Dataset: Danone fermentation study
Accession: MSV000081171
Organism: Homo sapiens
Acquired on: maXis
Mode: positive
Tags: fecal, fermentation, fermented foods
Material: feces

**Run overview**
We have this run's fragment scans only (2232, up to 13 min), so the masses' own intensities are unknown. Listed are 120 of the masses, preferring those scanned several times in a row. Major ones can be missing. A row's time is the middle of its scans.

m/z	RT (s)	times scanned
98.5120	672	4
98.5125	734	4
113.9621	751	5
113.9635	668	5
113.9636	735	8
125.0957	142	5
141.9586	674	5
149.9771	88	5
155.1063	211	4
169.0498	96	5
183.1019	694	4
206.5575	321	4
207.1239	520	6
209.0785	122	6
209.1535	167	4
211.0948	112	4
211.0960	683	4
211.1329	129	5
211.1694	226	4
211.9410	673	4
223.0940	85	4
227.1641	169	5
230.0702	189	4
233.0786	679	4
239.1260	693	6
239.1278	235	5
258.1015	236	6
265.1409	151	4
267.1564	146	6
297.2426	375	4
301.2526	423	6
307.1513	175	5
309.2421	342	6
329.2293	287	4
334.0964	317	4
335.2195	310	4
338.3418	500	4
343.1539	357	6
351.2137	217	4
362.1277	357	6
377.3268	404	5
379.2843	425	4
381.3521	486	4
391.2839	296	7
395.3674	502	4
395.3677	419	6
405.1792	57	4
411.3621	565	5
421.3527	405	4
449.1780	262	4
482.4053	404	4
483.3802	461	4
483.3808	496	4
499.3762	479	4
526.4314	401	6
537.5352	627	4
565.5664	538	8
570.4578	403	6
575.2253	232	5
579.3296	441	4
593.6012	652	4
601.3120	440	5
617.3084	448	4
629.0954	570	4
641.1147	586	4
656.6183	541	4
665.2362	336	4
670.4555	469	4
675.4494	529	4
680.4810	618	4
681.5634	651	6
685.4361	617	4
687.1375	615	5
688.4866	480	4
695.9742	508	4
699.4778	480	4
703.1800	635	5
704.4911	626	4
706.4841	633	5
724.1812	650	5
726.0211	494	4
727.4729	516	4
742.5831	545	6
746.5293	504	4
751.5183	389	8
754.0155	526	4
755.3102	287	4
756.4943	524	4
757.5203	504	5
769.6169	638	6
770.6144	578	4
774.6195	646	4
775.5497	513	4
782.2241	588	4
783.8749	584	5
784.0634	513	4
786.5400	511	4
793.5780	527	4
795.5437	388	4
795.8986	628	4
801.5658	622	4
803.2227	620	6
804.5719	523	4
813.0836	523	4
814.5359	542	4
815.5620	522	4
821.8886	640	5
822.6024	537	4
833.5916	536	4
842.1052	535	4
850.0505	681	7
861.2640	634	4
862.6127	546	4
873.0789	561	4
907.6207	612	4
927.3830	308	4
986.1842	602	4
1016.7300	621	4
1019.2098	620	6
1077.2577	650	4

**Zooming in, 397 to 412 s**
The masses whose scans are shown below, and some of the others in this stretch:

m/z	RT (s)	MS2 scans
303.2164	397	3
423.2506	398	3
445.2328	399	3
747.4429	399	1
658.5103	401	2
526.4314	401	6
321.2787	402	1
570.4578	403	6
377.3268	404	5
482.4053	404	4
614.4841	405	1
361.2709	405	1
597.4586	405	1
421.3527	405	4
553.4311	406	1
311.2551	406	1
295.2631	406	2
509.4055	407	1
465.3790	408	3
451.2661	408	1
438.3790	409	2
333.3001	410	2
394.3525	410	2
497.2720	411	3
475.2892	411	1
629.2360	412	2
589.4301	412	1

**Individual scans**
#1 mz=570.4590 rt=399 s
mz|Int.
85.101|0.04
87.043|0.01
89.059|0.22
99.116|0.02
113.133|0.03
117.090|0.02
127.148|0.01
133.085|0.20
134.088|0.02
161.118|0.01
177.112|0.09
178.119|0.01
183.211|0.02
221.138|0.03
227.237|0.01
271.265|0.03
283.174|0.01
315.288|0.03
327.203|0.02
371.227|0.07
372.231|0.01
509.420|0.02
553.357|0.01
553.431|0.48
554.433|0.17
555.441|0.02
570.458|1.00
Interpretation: C29H64NO9+; most likely C29H60O9 as [M+NH4]+. No structure assigned. (p = 0.97). Class: Organooxygen compounds.
Peak formulas, by exact mass: 570.458 C29H64NO9+ precursor | 553.431 C29H61O9+ | 371.227 C16H35O9+ | 221.138 C10H21O5+ | 183.211 C13H27+ | 177.112 C8H17O4+ | 133.085 C6H13O3+ | 113.133 C8H17+ | 89.059 C4H9O2+ | 85.101 C6H13+
Candidates for C29H60O9 [M+NH4]+, with the chance of each: 0.33 CCCCCCCCCCCCCOCCOCCOCCOCCOCCOCCOCCOCCO | 0.07 CC(C)CCCCCCCCCCOCCOCCOCCOCCOCCOCCOCCOCCO | 0.60 something else

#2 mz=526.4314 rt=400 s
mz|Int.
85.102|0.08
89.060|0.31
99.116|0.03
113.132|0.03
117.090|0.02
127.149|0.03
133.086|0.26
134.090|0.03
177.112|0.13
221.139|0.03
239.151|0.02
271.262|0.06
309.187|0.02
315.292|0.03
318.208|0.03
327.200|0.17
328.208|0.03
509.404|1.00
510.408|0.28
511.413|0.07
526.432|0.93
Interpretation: C27H60NO8+; most likely C27H56O8 as [M+NH4]+. No structure assigned. (p = 0.92). Class: Organooxygen compounds.
Peak formulas, by exact mass: 526.432 C27H60NO8+ precursor | 509.404 C27H57O8+ | 271.262 C17H35O2+ | 85.102 C6H13+
Candidates for C27H56O8 [M+NH4]+, with the chance of each: 0.23 CCCCCCCCCCCCCOCCOCCOCCOCCOCCOCCOCCO | 0.16 CC(C)CCCCCCCCCCOCCOCCOCCOCCOCCOCCOCCO | 0.61 something else

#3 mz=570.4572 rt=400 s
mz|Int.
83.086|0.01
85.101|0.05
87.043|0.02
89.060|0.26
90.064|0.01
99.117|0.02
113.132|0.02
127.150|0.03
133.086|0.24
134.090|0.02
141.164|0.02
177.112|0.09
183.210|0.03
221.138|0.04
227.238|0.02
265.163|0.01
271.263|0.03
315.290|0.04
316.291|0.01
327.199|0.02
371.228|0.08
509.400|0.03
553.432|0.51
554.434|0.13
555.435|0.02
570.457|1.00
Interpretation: C29H64NO9+; most likely C29H60O9 as [M+NH4]+. No structure assigned. (p = 0.96). Class: Organooxygen compounds.
Peak formulas, by exact mass: 570.457 C29H64NO9+ precursor | 553.432 C29H61O9+ | 371.228 C16H35O9+ | 271.263 C17H35O2+ | 221.138 C10H21O5+ | 183.210 C13H27+ | 177.112 C8H17O4+ | 133.086 C6H13O3+ | 113.132 C8H17+ | 99.117 C7H15+ | 89.060 C4H9O2+ | 87.043 C4H7O2+ | 85.101 C6H13+
Candidates for C29H60O9 [M+NH4]+, with the chance of each: 0.33 CCCCCCCCCCCCCOCCOCCOCCOCCOCCOCCOCCOCCO | 0.07 CC(C)CCCCCCCCCCOCCOCCOCCOCCOCCOCCOCCOCCO | 0.60 something else

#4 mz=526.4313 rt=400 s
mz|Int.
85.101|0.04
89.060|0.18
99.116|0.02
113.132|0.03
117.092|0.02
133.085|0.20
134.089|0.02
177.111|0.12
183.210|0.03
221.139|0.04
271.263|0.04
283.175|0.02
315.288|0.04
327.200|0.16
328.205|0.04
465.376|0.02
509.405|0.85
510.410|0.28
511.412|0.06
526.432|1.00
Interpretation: C27H60NO8+; most likely C27H56O8 as [M+NH4]+. No structure assigned. (p = 0.92). Class: Organooxygen compounds.
Peak formulas, by exact mass: 526.432 C27H60NO8+ precursor | 509.405 C27H57O8+ | 327.200 C14H31O8+ | 271.263 C17H35O2+ | 85.101 C6H13+
Candidates for C27H56O8 [M+NH4]+, with the chance of each: 0.23 CCCCCCCCCCCCCOCCOCCOCCOCCOCCOCCOCCO | 0.16 CC(C)CCCCCCCCCCOCCOCCOCCOCCOCCOCCOCCO | 0.61 something else

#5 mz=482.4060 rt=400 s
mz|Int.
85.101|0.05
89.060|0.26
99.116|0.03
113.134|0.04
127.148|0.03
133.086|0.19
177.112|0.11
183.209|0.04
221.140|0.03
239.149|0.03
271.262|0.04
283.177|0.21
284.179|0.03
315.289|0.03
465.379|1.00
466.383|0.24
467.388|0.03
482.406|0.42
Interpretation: C25H56NO7+; most likely C25H52O7 as [M+NH4]+. No structure assigned. (p = 0.90). Class: Organooxygen compounds.
Peak formulas, by exact mass: 482.406 C25H56NO7+ precursor | 465.379 C25H53O7+ | 85.101 C6H13+
Candidates for C25H52O7 [M+NH4]+, with the chance of each: 0.33 CCCCCCCCCCCCCOCCOCCOCCOCCOCCOCCO | 0.15 CC(C)CCCCCCCCCCOCCOCCOCCOCCOCCOCCO | 0.52 something else

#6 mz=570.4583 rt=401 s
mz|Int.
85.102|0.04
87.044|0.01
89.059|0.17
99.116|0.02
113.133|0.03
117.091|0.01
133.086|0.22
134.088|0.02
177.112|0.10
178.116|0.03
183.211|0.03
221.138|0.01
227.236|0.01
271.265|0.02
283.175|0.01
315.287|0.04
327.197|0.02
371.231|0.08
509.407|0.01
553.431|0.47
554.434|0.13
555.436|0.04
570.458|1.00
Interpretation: C29H64NO9+; most likely C29H60O9 as [M+NH4]+. No structure assigned. (p = 0.97). Class: Organooxygen compounds.
Peak formulas, by exact mass: 570.458 C29H64NO9+ precursor | 553.431 C29H61O9+ | 183.211 C13H27+ | 177.112 C8H17O4+ | 133.086 C6H13O3+ | 113.133 C8H17+ | 99.116 C7H15+ | 89.059 C4H9O2+ | 85.102 C6H13+
Candidates for C29H60O9 [M+NH4]+, with the chance of each: 0.33 CCCCCCCCCCCCCOCCOCCOCCOCCOCCOCCOCCOCCO | 0.07 CC(C)CCCCCCCCCCOCCOCCOCCOCCOCCOCCOCCOCCO | 0.60 something else

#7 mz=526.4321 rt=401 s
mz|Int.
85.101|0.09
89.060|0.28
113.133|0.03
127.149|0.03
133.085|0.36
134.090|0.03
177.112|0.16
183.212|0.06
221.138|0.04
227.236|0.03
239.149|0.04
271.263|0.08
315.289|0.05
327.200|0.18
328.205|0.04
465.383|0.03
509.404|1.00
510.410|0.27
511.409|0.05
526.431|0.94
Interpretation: C27H60NO8+; most likely C27H56O8 as [M+NH4]+. No structure assigned. (p = 0.92). Class: Organooxygen compounds.
Peak formulas, by exact mass: 526.431 C27H60NO8+ precursor | 509.404 C27H57O8+ | 327.200 C14H31O8+ | 271.263 C17H35O2+ | 239.149 C10H23O6+ | 183.212 C13H27+ | 85.101 C6H13+
Candidates for C27H56O8 [M+NH4]+, with the chance of each: 0.23 CCCCCCCCCCCCCOCCOCCOCCOCCOCCOCCOCCO | 0.16 CC(C)CCCCCCCCCCOCCOCCOCCOCCOCCOCCOCCO | 0.61 something else

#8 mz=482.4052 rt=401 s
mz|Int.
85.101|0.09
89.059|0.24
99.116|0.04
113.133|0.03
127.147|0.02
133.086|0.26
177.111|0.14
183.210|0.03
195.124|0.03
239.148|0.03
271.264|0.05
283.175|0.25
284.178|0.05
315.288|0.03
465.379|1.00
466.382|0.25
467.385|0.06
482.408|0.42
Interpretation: The ion is C25H56NO7+. This ion alone may not settle the call. (p = 0.92).
Peak formulas, by exact mass: 482.408 C25H56NO7+ precursor | 465.379 C25H53O7+ | 283.175 C12H27O7+ | 99.116 C7H15+ | 85.101 C6H13+

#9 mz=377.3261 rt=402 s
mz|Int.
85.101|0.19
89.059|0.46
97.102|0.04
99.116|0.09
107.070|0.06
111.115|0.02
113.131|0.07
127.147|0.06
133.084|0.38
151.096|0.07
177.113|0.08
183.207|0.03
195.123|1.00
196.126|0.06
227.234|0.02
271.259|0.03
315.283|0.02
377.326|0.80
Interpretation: C21H45O5+; most likely C21H44O5 as [M+H]+. No structure assigned. (p = 0.98). Class: Organooxygen compounds.
Peak formulas, by exact mass: 377.326 C21H45O5+ precursor | 195.123 C8H19O5+ | 151.096 C6H15O4+ | 107.070 C4H11O3+ | 99.116 C7H15+ | 97.102 C7H13+ | 85.101 C6H13+
Candidates for C21H44O5 [M+H]+, with the chance of each: 0.43 2-[2-[2-(2-tridecoxyethoxy)ethoxy]ethoxy]ethanol, CCCCCCCCCCCCCOCCOCCOCCOCCO | 0.05 2-[2-[2-[2-(11-methyldodecoxy)ethoxy]ethoxy]ethoxy]ethanol, CC(C)CCCCCCCCCCOCCOCCOCCOCCO | 0.52 something else

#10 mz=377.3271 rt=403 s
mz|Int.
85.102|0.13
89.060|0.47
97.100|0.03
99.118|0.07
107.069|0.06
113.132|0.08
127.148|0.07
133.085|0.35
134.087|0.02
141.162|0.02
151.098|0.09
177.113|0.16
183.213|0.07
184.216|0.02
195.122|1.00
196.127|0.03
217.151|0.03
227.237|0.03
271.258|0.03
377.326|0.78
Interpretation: C21H45O5+; most likely C21H44O5 as [M+H]+. No structure assigned. (p = 0.98). Class: Organooxygen compounds.
Peak formulas, by exact mass: 377.326 C21H45O5+ precursor | 195.122 C8H19O5+ | 127.148 C9H19+ | 113.132 C8H17+ | 85.102 C6H13+
Candidates for C21H44O5 [M+H]+, with the chance of each: 0.43 2-[2-[2-(2-tridecoxyethoxy)ethoxy]ethoxy]ethanol, CCCCCCCCCCCCCOCCOCCOCCOCCO | 0.05 2-[2-[2-[2-(11-methyldodecoxy)ethoxy]ethoxy]ethoxy]ethanol, CC(C)CCCCCCCCCCOCCOCCOCCOCCO | 0.52 something else

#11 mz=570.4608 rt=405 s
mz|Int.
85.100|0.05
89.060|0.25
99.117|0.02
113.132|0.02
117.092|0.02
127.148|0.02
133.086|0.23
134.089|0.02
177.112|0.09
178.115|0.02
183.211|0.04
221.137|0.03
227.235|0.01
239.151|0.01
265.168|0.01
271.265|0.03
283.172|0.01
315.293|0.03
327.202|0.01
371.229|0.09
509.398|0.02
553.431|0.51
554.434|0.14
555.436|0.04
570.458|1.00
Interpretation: C29H64NO9+; most likely C29H60O9 as [M+NH4]+. No structure assigned. (p = 0.97). Class: Organooxygen compounds.
Peak formulas, by exact mass: 570.458 C29H64NO9+ precursor | 553.431 C29H61O9+ | 371.229 C16H35O9+ | 221.137 C10H21O5+ | 183.211 C13H27+ | 177.112 C8H17O4+ | 133.086 C6H13O3+ | 99.117 C7H15+ | 89.060 C4H9O2+ | 85.100 C6H13+
Candidates for C29H60O9 [M+NH4]+, with the chance of each: 0.33 CCCCCCCCCCCCCOCCOCCOCCOCCOCCOCCOCCOCCO | 0.07 CC(C)CCCCCCCCCCOCCOCCOCCOCCOCCOCCOCCOCCO | 0.60 something else

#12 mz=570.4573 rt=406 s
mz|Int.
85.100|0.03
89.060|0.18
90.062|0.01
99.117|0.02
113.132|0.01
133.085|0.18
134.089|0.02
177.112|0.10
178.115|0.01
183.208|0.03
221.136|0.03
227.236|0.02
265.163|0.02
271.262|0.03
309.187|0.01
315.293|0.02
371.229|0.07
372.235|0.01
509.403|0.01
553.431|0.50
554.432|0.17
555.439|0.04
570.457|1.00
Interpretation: C29H64NO9+; most likely C29H60O9 as [M+NH4]+. No structure assigned. (p = 0.97). Class: Organooxygen compounds.
Peak formulas, by exact mass: 570.457 C29H64NO9+ precursor | 553.431 C29H61O9+ | 371.229 C16H35O9+ | 271.262 C17H35O2+ | 177.112 C8H17O4+ | 133.085 C6H13O3+ | 99.117 C7H15+ | 89.060 C4H9O2+ | 85.100 C6H13+
Candidates for C29H60O9 [M+NH4]+, with the chance of each: 0.33 CCCCCCCCCCCCCOCCOCCOCCOCCOCCOCCOCCOCCO | 0.07 CC(C)CCCCCCCCCCOCCOCCOCCOCCOCCOCCOCCOCCO | 0.60 something else

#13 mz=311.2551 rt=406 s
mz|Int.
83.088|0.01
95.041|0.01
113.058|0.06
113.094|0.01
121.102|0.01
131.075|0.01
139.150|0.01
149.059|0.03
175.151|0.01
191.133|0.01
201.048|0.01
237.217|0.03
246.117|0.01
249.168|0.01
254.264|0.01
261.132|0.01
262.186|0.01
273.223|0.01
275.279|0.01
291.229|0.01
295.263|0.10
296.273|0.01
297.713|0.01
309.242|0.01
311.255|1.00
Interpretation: The ion is C17H36NaO3+. This ion alone may not settle the call.

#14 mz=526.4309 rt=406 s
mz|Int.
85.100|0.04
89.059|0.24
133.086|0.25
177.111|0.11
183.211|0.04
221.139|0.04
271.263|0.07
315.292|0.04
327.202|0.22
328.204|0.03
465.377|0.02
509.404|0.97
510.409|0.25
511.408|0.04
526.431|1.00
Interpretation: C27H60NO8+; most likely C27H56O8 as [M+NH4]+. No structure assigned. (p = 0.92). Class: Organooxygen compounds.
Peak formulas, by exact mass: 526.431 C27H60NO8+ precursor | 509.404 C27H57O8+ | 327.202 C14H31O8+ | 271.263 C17H35O2+ | 183.211 C13H27+ | 85.100 C6H13+
Candidates for C27H56O8 [M+NH4]+, with the chance of each: 0.23 CCCCCCCCCCCCCOCCOCCOCCOCCOCCOCCOCCO | 0.16 CC(C)CCCCCCCCCCOCCOCCOCCOCCOCCOCCOCCO | 0.61 something else

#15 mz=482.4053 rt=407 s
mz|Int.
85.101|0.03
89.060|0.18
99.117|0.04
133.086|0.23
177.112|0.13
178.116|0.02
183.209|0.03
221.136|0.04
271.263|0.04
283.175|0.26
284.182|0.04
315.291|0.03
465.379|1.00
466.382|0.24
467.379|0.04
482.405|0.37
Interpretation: C25H56NO7+; most likely C25H52O7 as [M+NH4]+. No structure assigned. (p = 0.90). Class: Organooxygen compounds.
Peak formulas, by exact mass: 482.405 C25H56NO7+ precursor | 465.379 C25H53O7+ | 283.175 C12H27O7+
Candidates for C25H52O7 [M+NH4]+, with the chance of each: 0.33 CCCCCCCCCCCCCOCCOCCOCCOCCOCCOCCO | 0.15 CC(C)CCCCCCCCCCOCCOCCOCCOCCOCCOCCO | 0.52 something else

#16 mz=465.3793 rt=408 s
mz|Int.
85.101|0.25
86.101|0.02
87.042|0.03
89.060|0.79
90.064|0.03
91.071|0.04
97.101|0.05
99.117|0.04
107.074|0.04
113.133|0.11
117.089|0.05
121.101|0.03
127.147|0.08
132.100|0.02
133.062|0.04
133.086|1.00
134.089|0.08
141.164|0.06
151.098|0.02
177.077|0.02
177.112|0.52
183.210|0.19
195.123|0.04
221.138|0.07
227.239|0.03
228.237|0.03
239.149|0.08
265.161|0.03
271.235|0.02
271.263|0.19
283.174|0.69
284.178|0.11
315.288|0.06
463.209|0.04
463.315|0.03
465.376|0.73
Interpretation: Comes out with scan 5, and the two masses fit one molecule, C25H52O7, as [M+NH4]+ there and [M+H]+ here. That would make the ion C25H53O7+.
Peak formulas, by exact mass: 465.376 C25H53O7+ precursor | 315.288 C19H39O3+ | 283.174 C12H27O7+ | 271.263 C17H35O2+ | 239.149 C10H23O6+ | 195.123 C8H19O5+ | 183.210 C13H27+ | 141.164 C10H21+ | 113.133 C8H17+ | 99.117 C7H15+ | 97.101 C7H13+ | 85.101 C6H13+
Candidates for C25H52O7 [M+H]+, with the chance of each: 0.34 CCCCCCCCCCCCCOCCOCCOCCOCCOCCOCCO | 0.13 CC(C)CCCCCCCCCCOCCOCCOCCOCCOCCOCCO | 0.53 something else

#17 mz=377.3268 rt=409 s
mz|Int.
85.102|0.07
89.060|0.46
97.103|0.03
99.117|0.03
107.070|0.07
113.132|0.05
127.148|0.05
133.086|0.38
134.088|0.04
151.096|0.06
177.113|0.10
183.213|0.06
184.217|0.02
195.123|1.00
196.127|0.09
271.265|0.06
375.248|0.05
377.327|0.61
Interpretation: The ion is C21H45O5+. (p = 1.00). Class: Organooxygen compounds.
Peak formulas, by exact mass: 377.327 C21H45O5+ precursor | 195.123 C8H19O5+ | 151.096 C6H15O4+ | 127.148 C9H19+ | 113.132 C8H17+ | 107.070 C4H11O3+ | 85.102 C6H13+

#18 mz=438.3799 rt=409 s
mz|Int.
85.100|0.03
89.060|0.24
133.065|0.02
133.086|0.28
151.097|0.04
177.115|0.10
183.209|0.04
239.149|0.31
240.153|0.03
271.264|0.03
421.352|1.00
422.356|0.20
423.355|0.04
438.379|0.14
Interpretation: C23H52NO6+; most likely C23H48O6 as [M+NH4]+. No structure assigned. (p = 0.97). Class: Organooxygen compounds.
Peak formulas, by exact mass: 438.379 C23H52NO6+ precursor | 421.352 C23H49O6+ | 239.149 C10H23O6+
Candidates for C23H48O6 [M+NH4]+, with the chance of each: 0.37 2-[2-[2-[2-(2-tridecoxyethoxy)ethoxy]ethoxy]ethoxy]ethanol, CCCCCCCCCCCCCOCCOCCOCCOCCOCCO | 0.03 CCCCCCCCCCC(C)COCCOCCOCCOCCOCCO (in silico) | 0.60 something else

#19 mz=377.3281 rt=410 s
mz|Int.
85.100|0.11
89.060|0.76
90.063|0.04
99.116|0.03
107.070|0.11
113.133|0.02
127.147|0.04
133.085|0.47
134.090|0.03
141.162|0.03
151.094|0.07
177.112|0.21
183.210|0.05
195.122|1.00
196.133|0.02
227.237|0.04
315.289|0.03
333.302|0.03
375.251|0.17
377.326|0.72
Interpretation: C21H45O5+; most likely C21H44O5 as [M+H]+. No structure assigned. (p = 0.97). Class: Organooxygen compounds.
Peak formulas, by exact mass: 377.326 C21H45O5+ precursor | 195.122 C8H19O5+ | 183.210 C13H27+ | 107.070 C4H11O3+ | 85.100 C6H13+
Candidates for C21H44O5 [M+H]+, with the chance of each: 0.43 2-[2-[2-(2-tridecoxyethoxy)ethoxy]ethoxy]ethanol, CCCCCCCCCCCCCOCCOCCOCCOCCO | 0.05 2-[2-[2-[2-(11-methyldodecoxy)ethoxy]ethoxy]ethoxy]ethanol, CC(C)CCCCCCCCCCOCCOCCOCCOCCO | 0.52 something else

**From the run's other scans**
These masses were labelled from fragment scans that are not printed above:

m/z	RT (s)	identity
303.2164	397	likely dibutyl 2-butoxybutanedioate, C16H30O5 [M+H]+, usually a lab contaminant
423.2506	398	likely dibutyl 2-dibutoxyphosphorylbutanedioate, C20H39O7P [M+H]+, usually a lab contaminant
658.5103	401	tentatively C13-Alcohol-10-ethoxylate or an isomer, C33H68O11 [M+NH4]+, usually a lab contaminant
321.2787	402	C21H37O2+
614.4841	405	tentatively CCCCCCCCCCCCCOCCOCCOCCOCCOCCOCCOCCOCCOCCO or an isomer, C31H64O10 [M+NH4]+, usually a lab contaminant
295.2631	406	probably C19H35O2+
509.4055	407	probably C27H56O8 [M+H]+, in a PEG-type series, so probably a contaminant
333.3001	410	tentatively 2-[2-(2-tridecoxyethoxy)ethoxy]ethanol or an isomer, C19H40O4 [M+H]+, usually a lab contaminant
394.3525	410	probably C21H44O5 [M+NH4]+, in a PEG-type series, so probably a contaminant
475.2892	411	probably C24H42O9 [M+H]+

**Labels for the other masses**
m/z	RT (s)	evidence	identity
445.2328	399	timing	probably [M+Na]+ of the molecule that gives 423.2506 (likely dibutyl 2-dibutoxyphosphorylbutanedioate), usually a lab contaminant
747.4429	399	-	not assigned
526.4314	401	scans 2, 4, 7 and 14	probably C27H56O8 [M+NH4]+, in a PEG-type series, so probably a contaminant
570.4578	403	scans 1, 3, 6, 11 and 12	probably C29H60O9 [M+NH4]+, in a PEG-type series, so probably a contaminant
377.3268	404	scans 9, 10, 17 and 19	probably C21H44O5 [M+H]+, in a PEG-type series, so probably a contaminant
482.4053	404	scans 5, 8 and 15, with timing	probably [M+NH4]+ of the molecule that gives 465.3790 (C25H52O7), in a PEG-type series, so probably a contaminant
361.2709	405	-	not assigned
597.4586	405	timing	probably [M+H]+ of the molecule that gives 614.4841 (tentatively CCCCCCCCCCCCCOCCOCCOCCOCCOCCOCCOCCOCCOCCO or an isomer), usually a lab contaminant
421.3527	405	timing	probably [M+H]+ of the molecule that gives 438.3790 (C23H48O6), in a PEG-type series, so probably a contaminant
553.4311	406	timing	probably [M+H]+ of the molecule that gives 570.4578 (C29H60O9), in a PEG-type series, so probably a contaminant
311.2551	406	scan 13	probably C17H36NaO3+
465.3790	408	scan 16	probably C25H52O7 [M+H]+, in a PEG-type series, so probably a contaminant
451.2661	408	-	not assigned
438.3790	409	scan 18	probably C23H48O6 [M+NH4]+, in a PEG-type series, so probably a contaminant
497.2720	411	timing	probably [M+Na]+ of the molecule that gives 475.2892 (C24H42O9)
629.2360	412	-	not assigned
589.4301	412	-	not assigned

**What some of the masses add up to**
- At 398 s, 2 masses probably come from one molecule, likely dibutyl 2-dibutoxyphosphorylbutanedioate (C20H39O7P), usually a lab contaminant: 423.2506 [M+H]+ and 445.2328 [M+Na]+.
- At 403 s, 2 masses probably come from one molecule, C29H60O9, in a PEG-type series, so probably a contaminant: 570.4578 [M+NH4]+ and 553.4311 [M+H]+.
- At 405 s, 2 masses probably come from one molecule, tentatively CCCCCCCCCCCCCOCCOCCOCCOCCOCCOCCOCCOCCOCCO or an isomer (C31H64O10), usually a lab contaminant: 614.4841 [M+NH4]+ and 597.4586 [M+H]+.
- At 408 s, 2 masses probably come from one molecule, C25H52O7, in a PEG-type series, so probably a contaminant: 465.3790 [M+H]+ and 482.4053 [M+NH4]+.
- At 409 s, 2 masses probably come from one molecule, C23H48O6, in a PEG-type series, so probably a contaminant: 438.3790 [M+NH4]+ and 421.3527 [M+H]+.
- At 411 s, 2 masses probably come from one molecule, C24H42O9: 475.2892 [M+H]+ and 497.2720 [M+Na]+.